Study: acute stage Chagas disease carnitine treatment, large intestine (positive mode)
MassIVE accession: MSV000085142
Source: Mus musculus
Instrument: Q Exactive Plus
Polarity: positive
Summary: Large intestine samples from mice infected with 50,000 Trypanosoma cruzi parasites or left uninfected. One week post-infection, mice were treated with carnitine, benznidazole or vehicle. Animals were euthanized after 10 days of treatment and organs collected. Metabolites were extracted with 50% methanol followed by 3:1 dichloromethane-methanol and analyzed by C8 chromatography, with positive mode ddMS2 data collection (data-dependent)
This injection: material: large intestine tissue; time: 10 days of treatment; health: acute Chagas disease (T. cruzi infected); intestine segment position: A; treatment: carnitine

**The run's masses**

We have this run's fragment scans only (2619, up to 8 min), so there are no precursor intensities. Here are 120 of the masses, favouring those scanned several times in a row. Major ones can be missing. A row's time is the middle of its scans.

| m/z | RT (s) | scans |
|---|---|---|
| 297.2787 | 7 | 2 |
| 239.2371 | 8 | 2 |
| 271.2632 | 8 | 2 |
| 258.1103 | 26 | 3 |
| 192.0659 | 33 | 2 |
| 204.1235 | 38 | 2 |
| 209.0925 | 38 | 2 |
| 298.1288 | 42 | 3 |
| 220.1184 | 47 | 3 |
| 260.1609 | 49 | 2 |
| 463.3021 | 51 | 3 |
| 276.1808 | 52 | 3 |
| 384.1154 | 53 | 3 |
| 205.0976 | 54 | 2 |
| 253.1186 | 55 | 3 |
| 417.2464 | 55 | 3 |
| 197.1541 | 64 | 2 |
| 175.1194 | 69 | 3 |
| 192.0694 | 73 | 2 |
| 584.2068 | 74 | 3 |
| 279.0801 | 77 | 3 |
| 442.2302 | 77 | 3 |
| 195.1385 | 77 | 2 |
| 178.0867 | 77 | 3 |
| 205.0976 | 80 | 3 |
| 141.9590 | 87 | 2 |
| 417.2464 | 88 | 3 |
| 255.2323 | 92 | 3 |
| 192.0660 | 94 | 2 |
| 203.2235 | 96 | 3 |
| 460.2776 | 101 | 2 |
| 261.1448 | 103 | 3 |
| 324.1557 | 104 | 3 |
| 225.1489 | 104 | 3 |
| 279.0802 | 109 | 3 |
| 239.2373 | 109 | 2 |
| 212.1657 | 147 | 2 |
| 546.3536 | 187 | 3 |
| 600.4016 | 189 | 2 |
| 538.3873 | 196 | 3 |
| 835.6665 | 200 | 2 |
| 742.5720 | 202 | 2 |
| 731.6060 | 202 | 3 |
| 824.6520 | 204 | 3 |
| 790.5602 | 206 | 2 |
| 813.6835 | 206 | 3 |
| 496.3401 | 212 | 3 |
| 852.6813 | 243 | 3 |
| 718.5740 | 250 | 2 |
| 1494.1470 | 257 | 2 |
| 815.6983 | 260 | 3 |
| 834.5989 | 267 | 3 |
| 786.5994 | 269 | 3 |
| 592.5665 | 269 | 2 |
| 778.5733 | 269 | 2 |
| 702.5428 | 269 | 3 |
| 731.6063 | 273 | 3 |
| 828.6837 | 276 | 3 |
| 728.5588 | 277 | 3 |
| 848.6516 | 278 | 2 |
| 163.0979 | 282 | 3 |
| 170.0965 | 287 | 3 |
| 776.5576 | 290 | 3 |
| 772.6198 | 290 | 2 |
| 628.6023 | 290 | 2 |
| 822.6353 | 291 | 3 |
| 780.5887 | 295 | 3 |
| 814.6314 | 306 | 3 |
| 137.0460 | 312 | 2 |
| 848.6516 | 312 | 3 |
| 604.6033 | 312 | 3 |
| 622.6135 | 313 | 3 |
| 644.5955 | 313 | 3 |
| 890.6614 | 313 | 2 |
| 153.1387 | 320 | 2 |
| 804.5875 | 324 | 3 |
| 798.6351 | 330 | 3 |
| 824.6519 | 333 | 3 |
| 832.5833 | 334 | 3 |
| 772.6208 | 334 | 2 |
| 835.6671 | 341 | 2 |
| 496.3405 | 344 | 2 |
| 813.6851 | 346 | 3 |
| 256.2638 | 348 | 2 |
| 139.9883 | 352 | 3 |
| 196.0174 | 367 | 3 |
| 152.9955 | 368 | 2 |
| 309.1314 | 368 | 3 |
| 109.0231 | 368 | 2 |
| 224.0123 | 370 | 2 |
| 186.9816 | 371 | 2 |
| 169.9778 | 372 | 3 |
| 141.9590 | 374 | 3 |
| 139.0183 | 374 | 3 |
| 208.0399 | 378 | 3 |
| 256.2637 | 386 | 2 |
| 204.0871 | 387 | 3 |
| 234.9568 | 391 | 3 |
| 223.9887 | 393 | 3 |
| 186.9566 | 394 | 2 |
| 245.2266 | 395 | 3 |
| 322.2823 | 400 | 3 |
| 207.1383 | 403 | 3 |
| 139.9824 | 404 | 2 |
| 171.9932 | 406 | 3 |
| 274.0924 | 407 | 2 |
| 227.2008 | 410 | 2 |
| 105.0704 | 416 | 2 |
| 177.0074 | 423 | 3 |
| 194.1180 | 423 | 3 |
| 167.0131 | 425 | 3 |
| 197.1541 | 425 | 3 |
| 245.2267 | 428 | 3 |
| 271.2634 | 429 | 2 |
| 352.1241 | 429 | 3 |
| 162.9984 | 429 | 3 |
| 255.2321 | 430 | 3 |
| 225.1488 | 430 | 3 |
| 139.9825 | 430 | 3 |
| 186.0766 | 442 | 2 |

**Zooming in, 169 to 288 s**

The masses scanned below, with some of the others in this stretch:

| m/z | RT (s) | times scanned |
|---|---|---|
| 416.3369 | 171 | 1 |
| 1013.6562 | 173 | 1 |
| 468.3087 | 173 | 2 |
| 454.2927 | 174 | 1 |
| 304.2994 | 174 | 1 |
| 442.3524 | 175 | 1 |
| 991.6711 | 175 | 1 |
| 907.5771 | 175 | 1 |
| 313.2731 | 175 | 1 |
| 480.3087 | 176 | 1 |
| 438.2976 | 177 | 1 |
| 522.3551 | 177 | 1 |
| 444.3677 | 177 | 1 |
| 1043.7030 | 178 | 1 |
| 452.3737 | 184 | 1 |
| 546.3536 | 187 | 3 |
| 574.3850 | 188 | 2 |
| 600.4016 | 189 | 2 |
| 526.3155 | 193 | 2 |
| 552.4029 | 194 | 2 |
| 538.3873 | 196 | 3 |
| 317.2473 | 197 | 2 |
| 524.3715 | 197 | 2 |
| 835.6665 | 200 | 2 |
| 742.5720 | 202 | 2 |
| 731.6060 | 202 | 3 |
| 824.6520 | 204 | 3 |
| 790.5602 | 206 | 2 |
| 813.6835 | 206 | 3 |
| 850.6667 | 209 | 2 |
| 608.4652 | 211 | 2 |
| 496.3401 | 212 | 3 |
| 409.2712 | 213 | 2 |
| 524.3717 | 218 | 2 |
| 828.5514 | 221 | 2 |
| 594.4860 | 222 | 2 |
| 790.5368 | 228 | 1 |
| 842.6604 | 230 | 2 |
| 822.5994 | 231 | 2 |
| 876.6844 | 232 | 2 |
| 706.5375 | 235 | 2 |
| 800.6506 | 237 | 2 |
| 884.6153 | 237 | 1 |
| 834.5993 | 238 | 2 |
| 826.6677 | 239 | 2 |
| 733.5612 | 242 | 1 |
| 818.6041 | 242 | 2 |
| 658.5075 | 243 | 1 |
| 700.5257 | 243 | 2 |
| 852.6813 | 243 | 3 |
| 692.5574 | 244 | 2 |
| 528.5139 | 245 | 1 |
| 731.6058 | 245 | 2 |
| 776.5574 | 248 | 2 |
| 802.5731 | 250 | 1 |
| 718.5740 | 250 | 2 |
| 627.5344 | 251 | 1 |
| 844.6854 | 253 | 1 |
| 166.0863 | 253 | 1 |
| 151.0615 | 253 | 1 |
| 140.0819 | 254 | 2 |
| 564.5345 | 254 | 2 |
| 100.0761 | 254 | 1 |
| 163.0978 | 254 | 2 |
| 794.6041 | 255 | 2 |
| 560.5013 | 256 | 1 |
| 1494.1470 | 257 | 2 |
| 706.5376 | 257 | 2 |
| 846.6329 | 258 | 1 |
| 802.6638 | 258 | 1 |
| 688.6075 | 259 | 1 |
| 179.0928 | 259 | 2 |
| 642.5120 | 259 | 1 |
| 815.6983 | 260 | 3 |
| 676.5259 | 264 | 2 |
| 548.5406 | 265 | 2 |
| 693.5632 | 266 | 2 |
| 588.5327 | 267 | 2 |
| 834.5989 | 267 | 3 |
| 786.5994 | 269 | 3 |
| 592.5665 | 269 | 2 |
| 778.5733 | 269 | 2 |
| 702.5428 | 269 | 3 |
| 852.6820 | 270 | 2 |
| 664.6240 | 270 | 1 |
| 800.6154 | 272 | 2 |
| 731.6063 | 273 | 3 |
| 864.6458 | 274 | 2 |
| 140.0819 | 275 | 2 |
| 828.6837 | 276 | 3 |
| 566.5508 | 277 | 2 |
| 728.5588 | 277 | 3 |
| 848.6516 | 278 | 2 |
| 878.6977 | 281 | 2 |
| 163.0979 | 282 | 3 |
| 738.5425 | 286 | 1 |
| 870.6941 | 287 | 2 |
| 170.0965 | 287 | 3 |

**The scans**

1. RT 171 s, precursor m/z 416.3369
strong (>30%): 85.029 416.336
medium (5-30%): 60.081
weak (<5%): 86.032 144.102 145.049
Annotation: CAR 16:0;O, C23H45NO5, [M+H]+; acylcarnitine by its class-specific fragments.
Fragment ions: m/z 416.336 C23H46NO5+ precursor | m/z 85.029 C4H5O2+ | m/z 60.081 C3H10N+

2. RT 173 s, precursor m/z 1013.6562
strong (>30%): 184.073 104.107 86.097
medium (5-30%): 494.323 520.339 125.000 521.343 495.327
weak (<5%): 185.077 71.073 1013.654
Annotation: Likely the lipid LPC 16:0 (C24H50NO7P, [2M+Na]+). Another ion of the same compound would help confirm this.
Fragment ions: m/z 1013.654 C48H100N2NaO14P2+ precursor | m/z 104.107 C5H14NO+ | m/z 86.097 C5H12N+

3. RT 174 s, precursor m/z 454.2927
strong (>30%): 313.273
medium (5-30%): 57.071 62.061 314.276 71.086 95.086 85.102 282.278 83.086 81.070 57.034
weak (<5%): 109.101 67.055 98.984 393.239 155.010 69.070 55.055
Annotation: Elutes with scan 1, and together they fit one molecule, C23H45NO5, as [M+H]+ there and [M+K]+ here. From this scan alone: Fragments are those of a lysophosphatidylethanolamine. Mass fits LPE 16:0, C21H44NO7P, as [M+H]+.
Fragment ions: m/z 313.273 C19H37O3+ | m/z 282.278 C18H36NO+ | m/z 109.101 C8H13+ | m/z 98.984 H4O4P+ | m/z 95.086 C7H11+ | m/z 85.102 C6H13+ | m/z 83.086 C6H11+ | m/z 81.070 C6H9+ | m/z 71.086 C5H11+ | m/z 67.055 C5H7+ | m/z 62.061 C2H8NO+ | m/z 57.071 C4H9+ | m/z 57.034 C3H5O+

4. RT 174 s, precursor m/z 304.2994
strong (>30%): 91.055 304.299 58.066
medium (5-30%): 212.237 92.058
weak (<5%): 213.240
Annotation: [M]+ of C21H38N: Benzododecinium, CCCCCCCCCCCC[N+](C)(C)Cc1ccccc1, or an isomer much like it.
Fragment ions: m/z 304.299 C21H38N+ precursor | m/z 212.237 C14H30N+ (C7H8 lost) | m/z 91.055 C7H7+ | m/z 58.066 C3H8N+
Ranked candidates for C21H38N [M]+: Benzododecinium, CCCCCCCCCCCC[N+](C)(C)Cc1ccccc1: 0.48 | not listed: 0.52

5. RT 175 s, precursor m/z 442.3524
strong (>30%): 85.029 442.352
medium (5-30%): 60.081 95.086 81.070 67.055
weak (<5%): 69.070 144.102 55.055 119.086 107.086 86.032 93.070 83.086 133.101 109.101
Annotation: acylcarnitine; CAR 18:1;O; C25H47NO5; [M+H]+.
Fragment ions: m/z 442.352 C25H48NO5+ precursor | m/z 144.102 C7H14NO2+ | m/z 119.086 C9H11+ | m/z 95.086 C7H11+ | m/z 85.029 C4H5O2+ | m/z 81.070 C6H9+ | m/z 69.070 C5H9+ | m/z 67.055 C5H7+ | m/z 60.081 C3H10N+ | m/z 55.055 C4H7+

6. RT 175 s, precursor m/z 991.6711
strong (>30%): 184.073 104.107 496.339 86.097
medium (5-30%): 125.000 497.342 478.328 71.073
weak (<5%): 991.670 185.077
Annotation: Appears at about the same time as scan 2, and the two masses fit one molecule, C24H50NO7P, as [2M+Na]+ there and [2M+H]+ here. So this ion is probably C48H101N2O14P2+.
Fragment ions: m/z 991.670 C48H101N2O14P2+ precursor | m/z 478.328 C24H49NO6P+ | m/z 184.073 C5H15NO4P+ | m/z 125.000 C2H6O4P+ | m/z 104.107 C5H14NO+ | m/z 86.097 C5H12N+

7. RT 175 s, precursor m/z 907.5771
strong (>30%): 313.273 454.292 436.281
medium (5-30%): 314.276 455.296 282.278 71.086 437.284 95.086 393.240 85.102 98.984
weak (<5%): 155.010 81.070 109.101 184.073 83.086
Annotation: The ion is C42H89N2O14P2+. Class: Glycerophospholipids.
Fragment ions: m/z 436.281 C21H43NO6P+ | m/z 313.273 C19H37O3+ | m/z 282.278 C18H36NO+ | m/z 155.010 C3H8O5P+ | m/z 109.101 C8H13+ | m/z 98.984 H4O4P+ | m/z 95.086 C7H11+ | m/z 85.102 C6H13+ | m/z 81.070 C6H9+ | m/z 71.086 C5H11+

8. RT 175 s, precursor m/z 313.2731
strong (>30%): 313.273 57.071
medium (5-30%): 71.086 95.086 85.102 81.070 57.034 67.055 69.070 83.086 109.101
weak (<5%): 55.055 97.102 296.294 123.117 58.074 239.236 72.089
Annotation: The ion is C19H37O3+. May be an in-source fragment.
Fragment ions: m/z 313.273 C19H37O3+ precursor | m/z 239.236 C16H31O+ (C3H6O2 lost) | m/z 123.117 C9H15+ | m/z 109.101 C8H13+ | m/z 97.102 C7H13+ | m/z 95.086 C7H11+ | m/z 85.102 C6H13+ | m/z 83.086 C6H11+ | m/z 81.070 C6H9+ | m/z 71.086 C5H11+ | m/z 69.070 C5H9+ | m/z 67.055 C5H7+ | m/z 57.071 C4H9+ | m/z 57.034 C3H5O+ | m/z 55.055 C4H7+

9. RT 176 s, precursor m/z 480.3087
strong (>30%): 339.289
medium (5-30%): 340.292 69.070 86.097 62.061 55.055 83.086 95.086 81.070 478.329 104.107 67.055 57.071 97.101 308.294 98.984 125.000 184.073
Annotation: Comes out with scan 5, and the two masses fit one molecule, C25H47NO5, as [M+H]+ there and [M+K]+ here. From this scan alone: The ion is C23H47NO7P+. Class: Glycerophospholipids.
Fragment ions: m/z 339.289 C21H39O3+ | m/z 308.294 C20H38NO+ | m/z 184.073 C5H15NO4P+ | m/z 125.000 C2H6O4P+ | m/z 104.107 C5H14NO+ | m/z 98.984 H4O4P+ | m/z 97.101 C7H13+ | m/z 95.086 C7H11+ | m/z 86.097 C5H12N+ | m/z 83.086 C6H11+ | m/z 81.070 C6H9+ | m/z 69.070 C5H9+ | m/z 67.055 C5H7+ | m/z 62.061 C2H8NO+ | m/z 57.071 C4H9+ | m/z 55.055 C4H7+

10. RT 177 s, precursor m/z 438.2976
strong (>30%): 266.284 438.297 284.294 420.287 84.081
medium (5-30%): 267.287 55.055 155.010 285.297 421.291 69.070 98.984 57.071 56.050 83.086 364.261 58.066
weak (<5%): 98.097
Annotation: Level 3: C21H44NO6P | [M+H]+ | LPE O-16:1 or isomer.
Fragment ions: m/z 438.297 C21H45NO6P+ precursor | m/z 420.287 C21H43NO5P+ (H2O lost) | m/z 364.261 C18H39NO4P+ (C3H6O2 lost) | m/z 284.294 C18H38NO+ | m/z 266.284 C18H36N+ | m/z 155.010 C3H8O5P+ | m/z 98.984 H4O4P+ | m/z 98.097 C6H12N+ | m/z 84.081 C5H10N+ | m/z 83.086 C6H11+

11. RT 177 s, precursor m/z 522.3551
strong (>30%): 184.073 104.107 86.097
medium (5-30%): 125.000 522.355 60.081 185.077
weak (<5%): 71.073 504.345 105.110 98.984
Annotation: [M+H]+ of LPC 18:1, C26H52NO7P (rule-based lipid annotation).
Fragment ions: m/z 522.355 C26H53NO7P+ precursor | m/z 504.345 C26H51NO6P+ (H2O lost) | m/z 184.073 C5H15NO4P+ | m/z 125.000 C2H6O4P+ | m/z 104.107 C5H14NO+ | m/z 86.097 C5H12N+ | m/z 60.081 C3H10N+

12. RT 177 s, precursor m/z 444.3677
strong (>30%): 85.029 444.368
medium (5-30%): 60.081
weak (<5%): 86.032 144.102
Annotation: Fragments are those of a acylcarnitine. Mass fits CAR 18:0;O, C25H49NO5, as [M+H]+.
Fragment ions: m/z 444.368 C25H50NO5+ precursor | m/z 85.029 C4H5O2+ | m/z 60.081 C3H10N+

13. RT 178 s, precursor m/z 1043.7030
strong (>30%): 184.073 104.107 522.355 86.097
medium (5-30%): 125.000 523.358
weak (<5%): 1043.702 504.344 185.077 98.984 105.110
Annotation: Appears at about the same time as scan 11, and the two masses fit one molecule, C26H52NO7P, as [M+H]+ there and [2M+H]+ here. So this ion is probably C52H105N2O14P2+.
Fragment ions: m/z 1043.702 C52H105N2O14P2+ precursor | m/z 504.344 C26H51NO6P+ | m/z 184.073 C5H15NO4P+ | m/z 125.000 C2H6O4P+ | m/z 104.107 C5H14NO+ | m/z 86.097 C5H12N+

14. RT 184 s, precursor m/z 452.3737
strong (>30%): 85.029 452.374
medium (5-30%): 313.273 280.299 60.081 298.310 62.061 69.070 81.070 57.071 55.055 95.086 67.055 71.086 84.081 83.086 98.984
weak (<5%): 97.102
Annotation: Lipid: CAR 20:2 (C27H49NO4, [M+H]+).
Fragment ions: m/z 452.374 C27H50NO4+ precursor | m/z 313.273 C19H37O3+ | m/z 298.310 C19H40NO+ | m/z 97.102 C7H13+ | m/z 95.086 C7H11+ | m/z 85.029 C4H5O2+ | m/z 84.081 C5H10N+ | m/z 83.086 C6H11+ | m/z 81.070 C6H9+ | m/z 71.086 C5H11+ | m/z 69.070 C5H9+ | m/z 67.055 C5H7+ | m/z 62.061 C2H8NO+ | m/z 60.081 C3H10N+ | m/z 57.071 C4H9+ | m/z 55.055 C4H7+

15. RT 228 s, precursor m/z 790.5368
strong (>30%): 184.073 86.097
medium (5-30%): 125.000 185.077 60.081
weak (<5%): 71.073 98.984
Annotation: Ion formula probably C45H77NO8P+. Class: Glycerophospholipids.
Fragment ions: m/z 184.073 C5H15NO4P+ | m/z 125.000 C2H6O4P+ | m/z 86.097 C5H12N+ | m/z 60.081 C3H10N+

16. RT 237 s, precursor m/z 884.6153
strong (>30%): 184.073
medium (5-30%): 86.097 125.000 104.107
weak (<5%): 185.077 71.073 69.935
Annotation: Ion formula probably C50H88NNaO8P+. Another ion of the same compound would help confirm this.
Fragment ions: m/z 104.107 C5H14NO+ | m/z 86.097 C5H12N+

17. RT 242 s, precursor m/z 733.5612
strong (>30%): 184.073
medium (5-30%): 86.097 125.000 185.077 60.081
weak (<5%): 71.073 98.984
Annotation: Small ions: 86.097 C5H12N+, 60.081 C3H10N+.

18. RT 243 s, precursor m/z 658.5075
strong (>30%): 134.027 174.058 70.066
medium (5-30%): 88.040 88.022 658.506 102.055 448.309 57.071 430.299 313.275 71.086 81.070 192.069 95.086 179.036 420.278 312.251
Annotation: Formula candidates: C37H72NO6S+, score 0.84. Under C37H72NO6S+: assigned product ions: 448.309 C23H46NO5S+, 430.299 C23H44NO4S+, 420.278 C21H42NO5S+, 313.275 C19H37O3+, 192.069 C7H14NO3S+, 174.058 C7H12NO2S+, 134.027 C4H8NO2S+, 102.055 C4H8NO2+, 95.086 C7H11+, 88.040 C3H6NO2+, 88.022 C3H6NS+, 81.070 C6H9+, 71.086 C5H11+, 70.066 C4H8N+, 57.071 C4H9+.

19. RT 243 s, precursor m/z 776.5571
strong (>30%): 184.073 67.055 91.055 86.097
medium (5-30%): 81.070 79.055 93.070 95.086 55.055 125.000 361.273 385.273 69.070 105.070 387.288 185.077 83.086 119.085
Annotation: Ion formula probably C45H79NO7P+.
Fragment ions: m/z 361.273 C23H37O3+ | m/z 184.073 C5H15NO4P+ | m/z 125.000 C2H6O4P+ | m/z 119.085 C9H11+ | m/z 105.070 C8H9+ | m/z 95.086 C7H11+ | m/z 93.070 C7H9+ | m/z 91.055 C7H7+ | m/z 86.097 C5H12N+ | m/z 83.086 C6H11+ | m/z 81.070 C6H9+ | m/z 79.055 C6H7+ | m/z 69.070 C5H9+ | m/z 67.055 C5H7+ | m/z 55.055 C4H7+

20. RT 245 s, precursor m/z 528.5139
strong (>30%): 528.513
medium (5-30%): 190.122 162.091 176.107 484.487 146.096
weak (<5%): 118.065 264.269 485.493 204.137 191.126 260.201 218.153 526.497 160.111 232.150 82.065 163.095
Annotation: A weak lead: Cer 36:2;O2, C36H69NO3, [M+H-2H2O]+. Another ion of the same compound would help confirm this.
Fragment ions: m/z 528.513 C36H66NO+ precursor | m/z 484.487 C34H62N+ (C2H4O lost) | m/z 264.269 C18H34N+ | m/z 260.201 C17H26NO+ | m/z 190.122 C12H16NO+ | m/z 176.107 C11H14NO+ | m/z 162.091 C10H12NO+ | m/z 160.111 C11H14N+ | m/z 146.096 C10H12N+ | m/z 118.065 C8H8N+ | m/z 82.065 C5H8N+

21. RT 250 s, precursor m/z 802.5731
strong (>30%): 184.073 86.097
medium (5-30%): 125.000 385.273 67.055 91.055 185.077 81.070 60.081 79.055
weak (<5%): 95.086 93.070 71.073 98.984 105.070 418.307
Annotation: Small ions: 91.055 C7H7+, 86.097 C5H12N+, 81.070 C6H9+, 79.055 C6H7+, 67.055 C5H7+, 60.081 C3H10N+.

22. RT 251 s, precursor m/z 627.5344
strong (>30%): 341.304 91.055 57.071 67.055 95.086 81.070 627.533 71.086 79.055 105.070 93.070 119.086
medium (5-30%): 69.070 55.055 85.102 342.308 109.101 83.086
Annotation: Ion formula probably C41H71O4+.
Fragment ions: m/z 627.533 C41H71O4+ precursor | m/z 341.304 C21H41O3+ | m/z 119.086 C9H11+ | m/z 109.101 C8H13+ | m/z 105.070 C8H9+ | m/z 95.086 C7H11+ | m/z 93.070 C7H9+ | m/z 91.055 C7H7+ | m/z 85.102 C6H13+ | m/z 83.086 C6H11+ | m/z 81.070 C6H9+ | m/z 79.055 C6H7+ | m/z 71.086 C5H11+ | m/z 69.070 C5H9+ | m/z 67.055 C5H7+ | m/z 57.071 C4H9+ | m/z 55.055 C4H7+

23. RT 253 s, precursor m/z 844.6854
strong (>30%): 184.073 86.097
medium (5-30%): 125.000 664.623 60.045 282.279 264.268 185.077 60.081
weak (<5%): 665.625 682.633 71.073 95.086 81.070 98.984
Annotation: Losses from the precursor: C6H12O6 to 664.623. Small ions: 86.097 C5H12N+, 60.081 C3H10N+, 60.045 C2H6NO+.

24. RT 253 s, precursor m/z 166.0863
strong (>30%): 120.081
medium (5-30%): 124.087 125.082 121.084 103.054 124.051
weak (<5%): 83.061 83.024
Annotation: Likely Phenylalanine, NC(Cc1ccccc1)C(=O)O (C9H11NO2, [M+H]+). Class: Carboxylic acids and derivatives.
Fragment ions: m/z 120.081 C8H10N+ phenylalanine immonium | m/z 103.054 C8H7+ (CH5NO2 lost)
Ranked candidates for C9H11NO2 [M+H]+: Phenylalanine, NC(Cc1ccccc1)C(=O)O: 0.89 | not listed: 0.11

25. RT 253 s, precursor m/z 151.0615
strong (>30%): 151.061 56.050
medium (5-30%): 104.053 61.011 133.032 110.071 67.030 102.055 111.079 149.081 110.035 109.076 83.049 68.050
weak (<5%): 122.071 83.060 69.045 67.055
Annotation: Ion formula probably C6H7N4O+.

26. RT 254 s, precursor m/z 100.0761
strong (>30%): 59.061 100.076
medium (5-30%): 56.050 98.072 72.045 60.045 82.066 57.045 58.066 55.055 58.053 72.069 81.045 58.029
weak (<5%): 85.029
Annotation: The ion is C5H10NO+.

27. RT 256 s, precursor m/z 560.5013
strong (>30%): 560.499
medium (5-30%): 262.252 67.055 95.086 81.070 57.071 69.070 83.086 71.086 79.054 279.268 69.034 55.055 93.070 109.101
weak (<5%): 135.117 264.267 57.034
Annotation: Likely formula C34H67NO3 ([M+Na]+, ion C34H67NNaO3+).
Fragment ions: m/z 560.499 C34H67NNaO3+ precursor | m/z 279.268 C19H35O+ | m/z 264.267 C16H35NNa+ | m/z 262.252 C16H33NNa+ | m/z 135.117 C10H15+ | m/z 109.101 C8H13+ | m/z 95.086 C7H11+ | m/z 93.070 C7H9+ | m/z 83.086 C6H11+ | m/z 81.070 C6H9+ | m/z 79.054 C6H7+ | m/z 71.086 C5H11+ | m/z 69.070 C5H9+ | m/z 69.034 C4H5O+ | m/z 67.055 C5H7+ | m/z 57.071 C4H9+ | m/z 57.034 C3H5O+ | m/z 55.055 C4H7+

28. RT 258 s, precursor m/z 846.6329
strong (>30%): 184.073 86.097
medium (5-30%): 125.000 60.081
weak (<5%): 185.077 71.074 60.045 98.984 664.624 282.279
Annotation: Ion formula probably C48H90NNaO7P+. Class: Glycerophospholipids. Another ion of the same compound would help confirm this.
Fragment ions: m/z 86.097 C5H12N+ | m/z 60.081 C3H10N+

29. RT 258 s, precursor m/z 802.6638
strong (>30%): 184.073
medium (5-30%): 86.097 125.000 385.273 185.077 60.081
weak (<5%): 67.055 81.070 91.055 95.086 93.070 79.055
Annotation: Small ions: 86.097 C5H12N+, 60.081 C3H10N+.

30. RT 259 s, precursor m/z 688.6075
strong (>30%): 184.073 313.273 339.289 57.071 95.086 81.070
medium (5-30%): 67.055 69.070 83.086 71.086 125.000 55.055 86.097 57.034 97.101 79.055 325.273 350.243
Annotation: Small ions: 97.101 C7H13+, 95.086 C7H11+, 86.097 C5H12N+, 83.086 C6H11+, 81.070 C6H9+, 79.055 C6H7+, 71.086 C5H11+, 69.070 C5H9+, 67.055 C5H7+, 57.071 C4H9+, 57.034 C3H5O+, 55.055 C4H7+.

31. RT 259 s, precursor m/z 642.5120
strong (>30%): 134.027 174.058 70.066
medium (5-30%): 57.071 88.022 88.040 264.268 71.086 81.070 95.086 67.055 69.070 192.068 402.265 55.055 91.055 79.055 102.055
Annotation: Small ions: 102.055 C4H8NO2+, 95.086 C7H11+, 91.055 C7H7+, 88.040 C3H6NO2+, 81.070 C6H9+, 79.055 C6H7+, 71.086 C5H11+, 70.066 C4H8N+, 69.070 C5H9+, 67.055 C5H7+, 57.071 C4H9+, 55.055 C4H7+.

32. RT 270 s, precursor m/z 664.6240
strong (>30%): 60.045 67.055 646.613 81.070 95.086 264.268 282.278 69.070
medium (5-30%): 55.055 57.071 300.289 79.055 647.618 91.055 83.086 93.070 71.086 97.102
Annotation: Likely the lipid Cer 42:2;O3 (C42H81NO4, [M+H]+).
Fragment ions: m/z 646.613 C42H80NO3+ (H2O lost) | m/z 264.268 C18H34N+ | m/z 97.102 C7H13+ | m/z 95.086 C7H11+ | m/z 93.070 C7H9+ | m/z 91.055 C7H7+ | m/z 83.086 C6H11+ | m/z 81.070 C6H9+ | m/z 79.055 C6H7+ | m/z 71.086 C5H11+ | m/z 69.070 C5H9+ | m/z 67.055 C5H7+ | m/z 60.045 C2H6NO+ | m/z 57.071 C4H9+ | m/z 55.055 C4H7+

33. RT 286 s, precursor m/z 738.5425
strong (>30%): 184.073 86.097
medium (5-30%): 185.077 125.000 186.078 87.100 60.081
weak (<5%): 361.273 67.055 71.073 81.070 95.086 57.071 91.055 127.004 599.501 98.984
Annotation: A weak lead: PC O-34:5, C42H76NO7P, [M+H]+.
Fragment ions: m/z 361.273 C23H37O3+ | m/z 184.073 C5H15NO4P+ | m/z 125.000 C2H6O4P+ | m/z 86.097 C5H12N+ | m/z 60.081 C3H10N+

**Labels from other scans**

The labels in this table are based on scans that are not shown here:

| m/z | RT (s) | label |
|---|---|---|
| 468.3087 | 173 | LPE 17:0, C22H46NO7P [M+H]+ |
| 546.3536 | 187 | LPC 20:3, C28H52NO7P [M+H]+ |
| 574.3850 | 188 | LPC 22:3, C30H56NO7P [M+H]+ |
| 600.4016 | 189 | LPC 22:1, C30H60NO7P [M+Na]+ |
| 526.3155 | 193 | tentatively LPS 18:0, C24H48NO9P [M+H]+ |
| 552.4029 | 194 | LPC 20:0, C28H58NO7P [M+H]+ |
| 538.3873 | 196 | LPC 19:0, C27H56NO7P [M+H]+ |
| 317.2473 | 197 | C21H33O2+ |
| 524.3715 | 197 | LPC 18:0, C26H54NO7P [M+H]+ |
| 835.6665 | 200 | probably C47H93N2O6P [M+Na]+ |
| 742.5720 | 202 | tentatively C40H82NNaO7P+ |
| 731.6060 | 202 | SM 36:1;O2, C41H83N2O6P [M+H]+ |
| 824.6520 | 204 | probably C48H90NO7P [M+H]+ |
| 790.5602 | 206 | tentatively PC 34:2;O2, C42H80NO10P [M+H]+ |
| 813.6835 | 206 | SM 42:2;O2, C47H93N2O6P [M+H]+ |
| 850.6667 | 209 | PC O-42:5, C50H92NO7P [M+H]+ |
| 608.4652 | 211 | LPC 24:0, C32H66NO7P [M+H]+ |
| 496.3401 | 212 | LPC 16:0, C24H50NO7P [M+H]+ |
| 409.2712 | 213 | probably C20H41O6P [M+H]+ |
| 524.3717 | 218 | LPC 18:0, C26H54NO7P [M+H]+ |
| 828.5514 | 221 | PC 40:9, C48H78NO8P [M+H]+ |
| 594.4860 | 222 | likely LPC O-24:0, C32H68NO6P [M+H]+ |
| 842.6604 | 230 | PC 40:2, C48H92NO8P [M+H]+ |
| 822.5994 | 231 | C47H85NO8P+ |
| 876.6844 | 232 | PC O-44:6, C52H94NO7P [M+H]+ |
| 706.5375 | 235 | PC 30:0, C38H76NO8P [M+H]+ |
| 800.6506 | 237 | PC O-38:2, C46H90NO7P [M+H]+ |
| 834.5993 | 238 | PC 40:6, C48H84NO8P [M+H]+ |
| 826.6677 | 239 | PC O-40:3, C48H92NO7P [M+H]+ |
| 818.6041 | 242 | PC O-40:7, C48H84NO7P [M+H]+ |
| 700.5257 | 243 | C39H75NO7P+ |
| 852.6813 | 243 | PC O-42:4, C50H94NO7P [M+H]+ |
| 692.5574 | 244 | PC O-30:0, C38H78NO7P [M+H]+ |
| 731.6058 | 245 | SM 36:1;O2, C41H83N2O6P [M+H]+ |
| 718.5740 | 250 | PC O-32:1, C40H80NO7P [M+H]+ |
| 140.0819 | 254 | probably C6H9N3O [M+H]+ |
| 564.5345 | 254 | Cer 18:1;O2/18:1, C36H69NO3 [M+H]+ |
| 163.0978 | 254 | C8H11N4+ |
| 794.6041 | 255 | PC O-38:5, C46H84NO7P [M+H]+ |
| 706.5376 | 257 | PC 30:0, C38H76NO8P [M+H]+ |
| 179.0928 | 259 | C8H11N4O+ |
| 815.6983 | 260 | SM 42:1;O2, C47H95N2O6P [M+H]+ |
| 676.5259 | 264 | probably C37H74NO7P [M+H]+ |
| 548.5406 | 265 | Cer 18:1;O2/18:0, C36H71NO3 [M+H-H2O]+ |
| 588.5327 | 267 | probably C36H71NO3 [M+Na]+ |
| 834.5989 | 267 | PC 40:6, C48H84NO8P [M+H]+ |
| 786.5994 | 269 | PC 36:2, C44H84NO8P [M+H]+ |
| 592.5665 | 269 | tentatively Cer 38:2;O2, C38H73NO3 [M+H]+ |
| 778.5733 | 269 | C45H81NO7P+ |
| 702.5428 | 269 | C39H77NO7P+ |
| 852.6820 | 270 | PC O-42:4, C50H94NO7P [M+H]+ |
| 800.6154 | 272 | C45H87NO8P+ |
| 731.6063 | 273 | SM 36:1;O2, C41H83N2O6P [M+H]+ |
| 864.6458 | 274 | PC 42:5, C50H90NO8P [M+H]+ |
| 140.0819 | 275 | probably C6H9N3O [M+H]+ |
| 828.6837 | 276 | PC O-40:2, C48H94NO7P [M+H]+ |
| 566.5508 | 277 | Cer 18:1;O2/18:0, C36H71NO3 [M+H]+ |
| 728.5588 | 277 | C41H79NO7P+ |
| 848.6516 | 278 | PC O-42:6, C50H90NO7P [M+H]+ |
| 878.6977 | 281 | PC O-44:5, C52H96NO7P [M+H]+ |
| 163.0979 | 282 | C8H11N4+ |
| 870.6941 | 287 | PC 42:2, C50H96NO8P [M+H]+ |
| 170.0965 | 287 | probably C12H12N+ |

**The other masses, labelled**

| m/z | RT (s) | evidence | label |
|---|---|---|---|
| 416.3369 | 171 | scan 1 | CAR 16:0;O, C23H45NO5 [M+H]+ |
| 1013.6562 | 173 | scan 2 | likely LPC 16:0, C24H50NO7P [2M+Na]+ |
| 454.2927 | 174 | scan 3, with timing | LPE 16:0, C21H44NO7P [M+H]+, though it may just be [M+K]+ of the molecule that gives 416.3369 (CAR 16:0;O) |
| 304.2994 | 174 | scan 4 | Benzododecinium or an isomer, C21H38N [M]+, usually a lab contaminant |
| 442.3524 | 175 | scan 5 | CAR 18:1;O, C25H47NO5 [M+H]+ |
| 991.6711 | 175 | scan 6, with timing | probably [2M+H]+ of the molecule that gives 1013.6562 (likely LPC 16:0) |
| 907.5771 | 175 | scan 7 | C42H89N2O14P2+ |
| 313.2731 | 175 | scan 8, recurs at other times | C19H37O3+ (perhaps background, or a peak's tail) |
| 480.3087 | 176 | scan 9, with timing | C23H47NO7P+, though it may just be [M+K]+ of the molecule that gives 442.3524 (CAR 18:1;O) |
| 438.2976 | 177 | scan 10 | tentatively LPE O-16:1 or an isomer, C21H44NO6P [M+H]+ |
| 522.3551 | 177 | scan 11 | LPC 18:1, C26H52NO7P [M+H]+ |
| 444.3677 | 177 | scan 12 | CAR 18:0;O, C25H49NO5 [M+H]+ |
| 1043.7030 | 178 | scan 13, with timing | probably [2M+H]+ of the molecule that gives 522.3551 (LPC 18:1) |
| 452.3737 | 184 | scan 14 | CAR 20:2, C27H49NO4 [M+H]+ |
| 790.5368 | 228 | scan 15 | tentatively C45H77NO8P+ |
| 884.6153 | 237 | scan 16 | tentatively C50H88NNaO8P+ |
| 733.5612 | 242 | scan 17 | unknown |
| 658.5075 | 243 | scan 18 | unknown |
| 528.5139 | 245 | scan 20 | tentatively Cer 36:2;O2, C36H69NO3 [M+H-2H2O]+ |
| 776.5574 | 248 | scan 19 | tentatively C45H79NO7P+ |
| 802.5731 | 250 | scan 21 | unknown |
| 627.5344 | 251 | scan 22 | tentatively C41H71O4+ |
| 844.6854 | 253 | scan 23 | unknown |
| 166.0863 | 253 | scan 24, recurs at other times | likely Phenylalanine, C9H11NO2 [M+H]+ (perhaps background, or a peak's tail) |
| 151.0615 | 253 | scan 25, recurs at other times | tentatively C6H7N4O+ (perhaps background, or a peak's tail) |
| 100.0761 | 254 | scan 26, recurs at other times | probably C5H10NO+ (perhaps background, or a peak's tail) |
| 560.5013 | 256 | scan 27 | probably C34H67NO3 [M+Na]+ |
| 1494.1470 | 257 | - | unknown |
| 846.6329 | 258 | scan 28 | tentatively C48H90NNaO7P+ |
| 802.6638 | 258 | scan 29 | unknown |
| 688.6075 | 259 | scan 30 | unknown |
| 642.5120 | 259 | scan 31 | unknown |
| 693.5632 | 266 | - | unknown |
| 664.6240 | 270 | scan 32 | likely Cer 42:2;O3, C42H81NO4 [M+H]+ |
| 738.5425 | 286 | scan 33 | tentatively PC O-34:5, C42H76NO7P [M+H]+ |

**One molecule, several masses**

- At 173 s, 2 masses probably come from one molecule, likely LPC 16:0 (C24H50NO7P): 1013.6562 [2M+Na]+ and 991.6711 [2M+H]+.
- At 177 s, 2 masses probably come from one molecule, LPC 18:1 (C26H52NO7P): 522.3551 [M+H]+ and 1043.7030 [2M+H]+.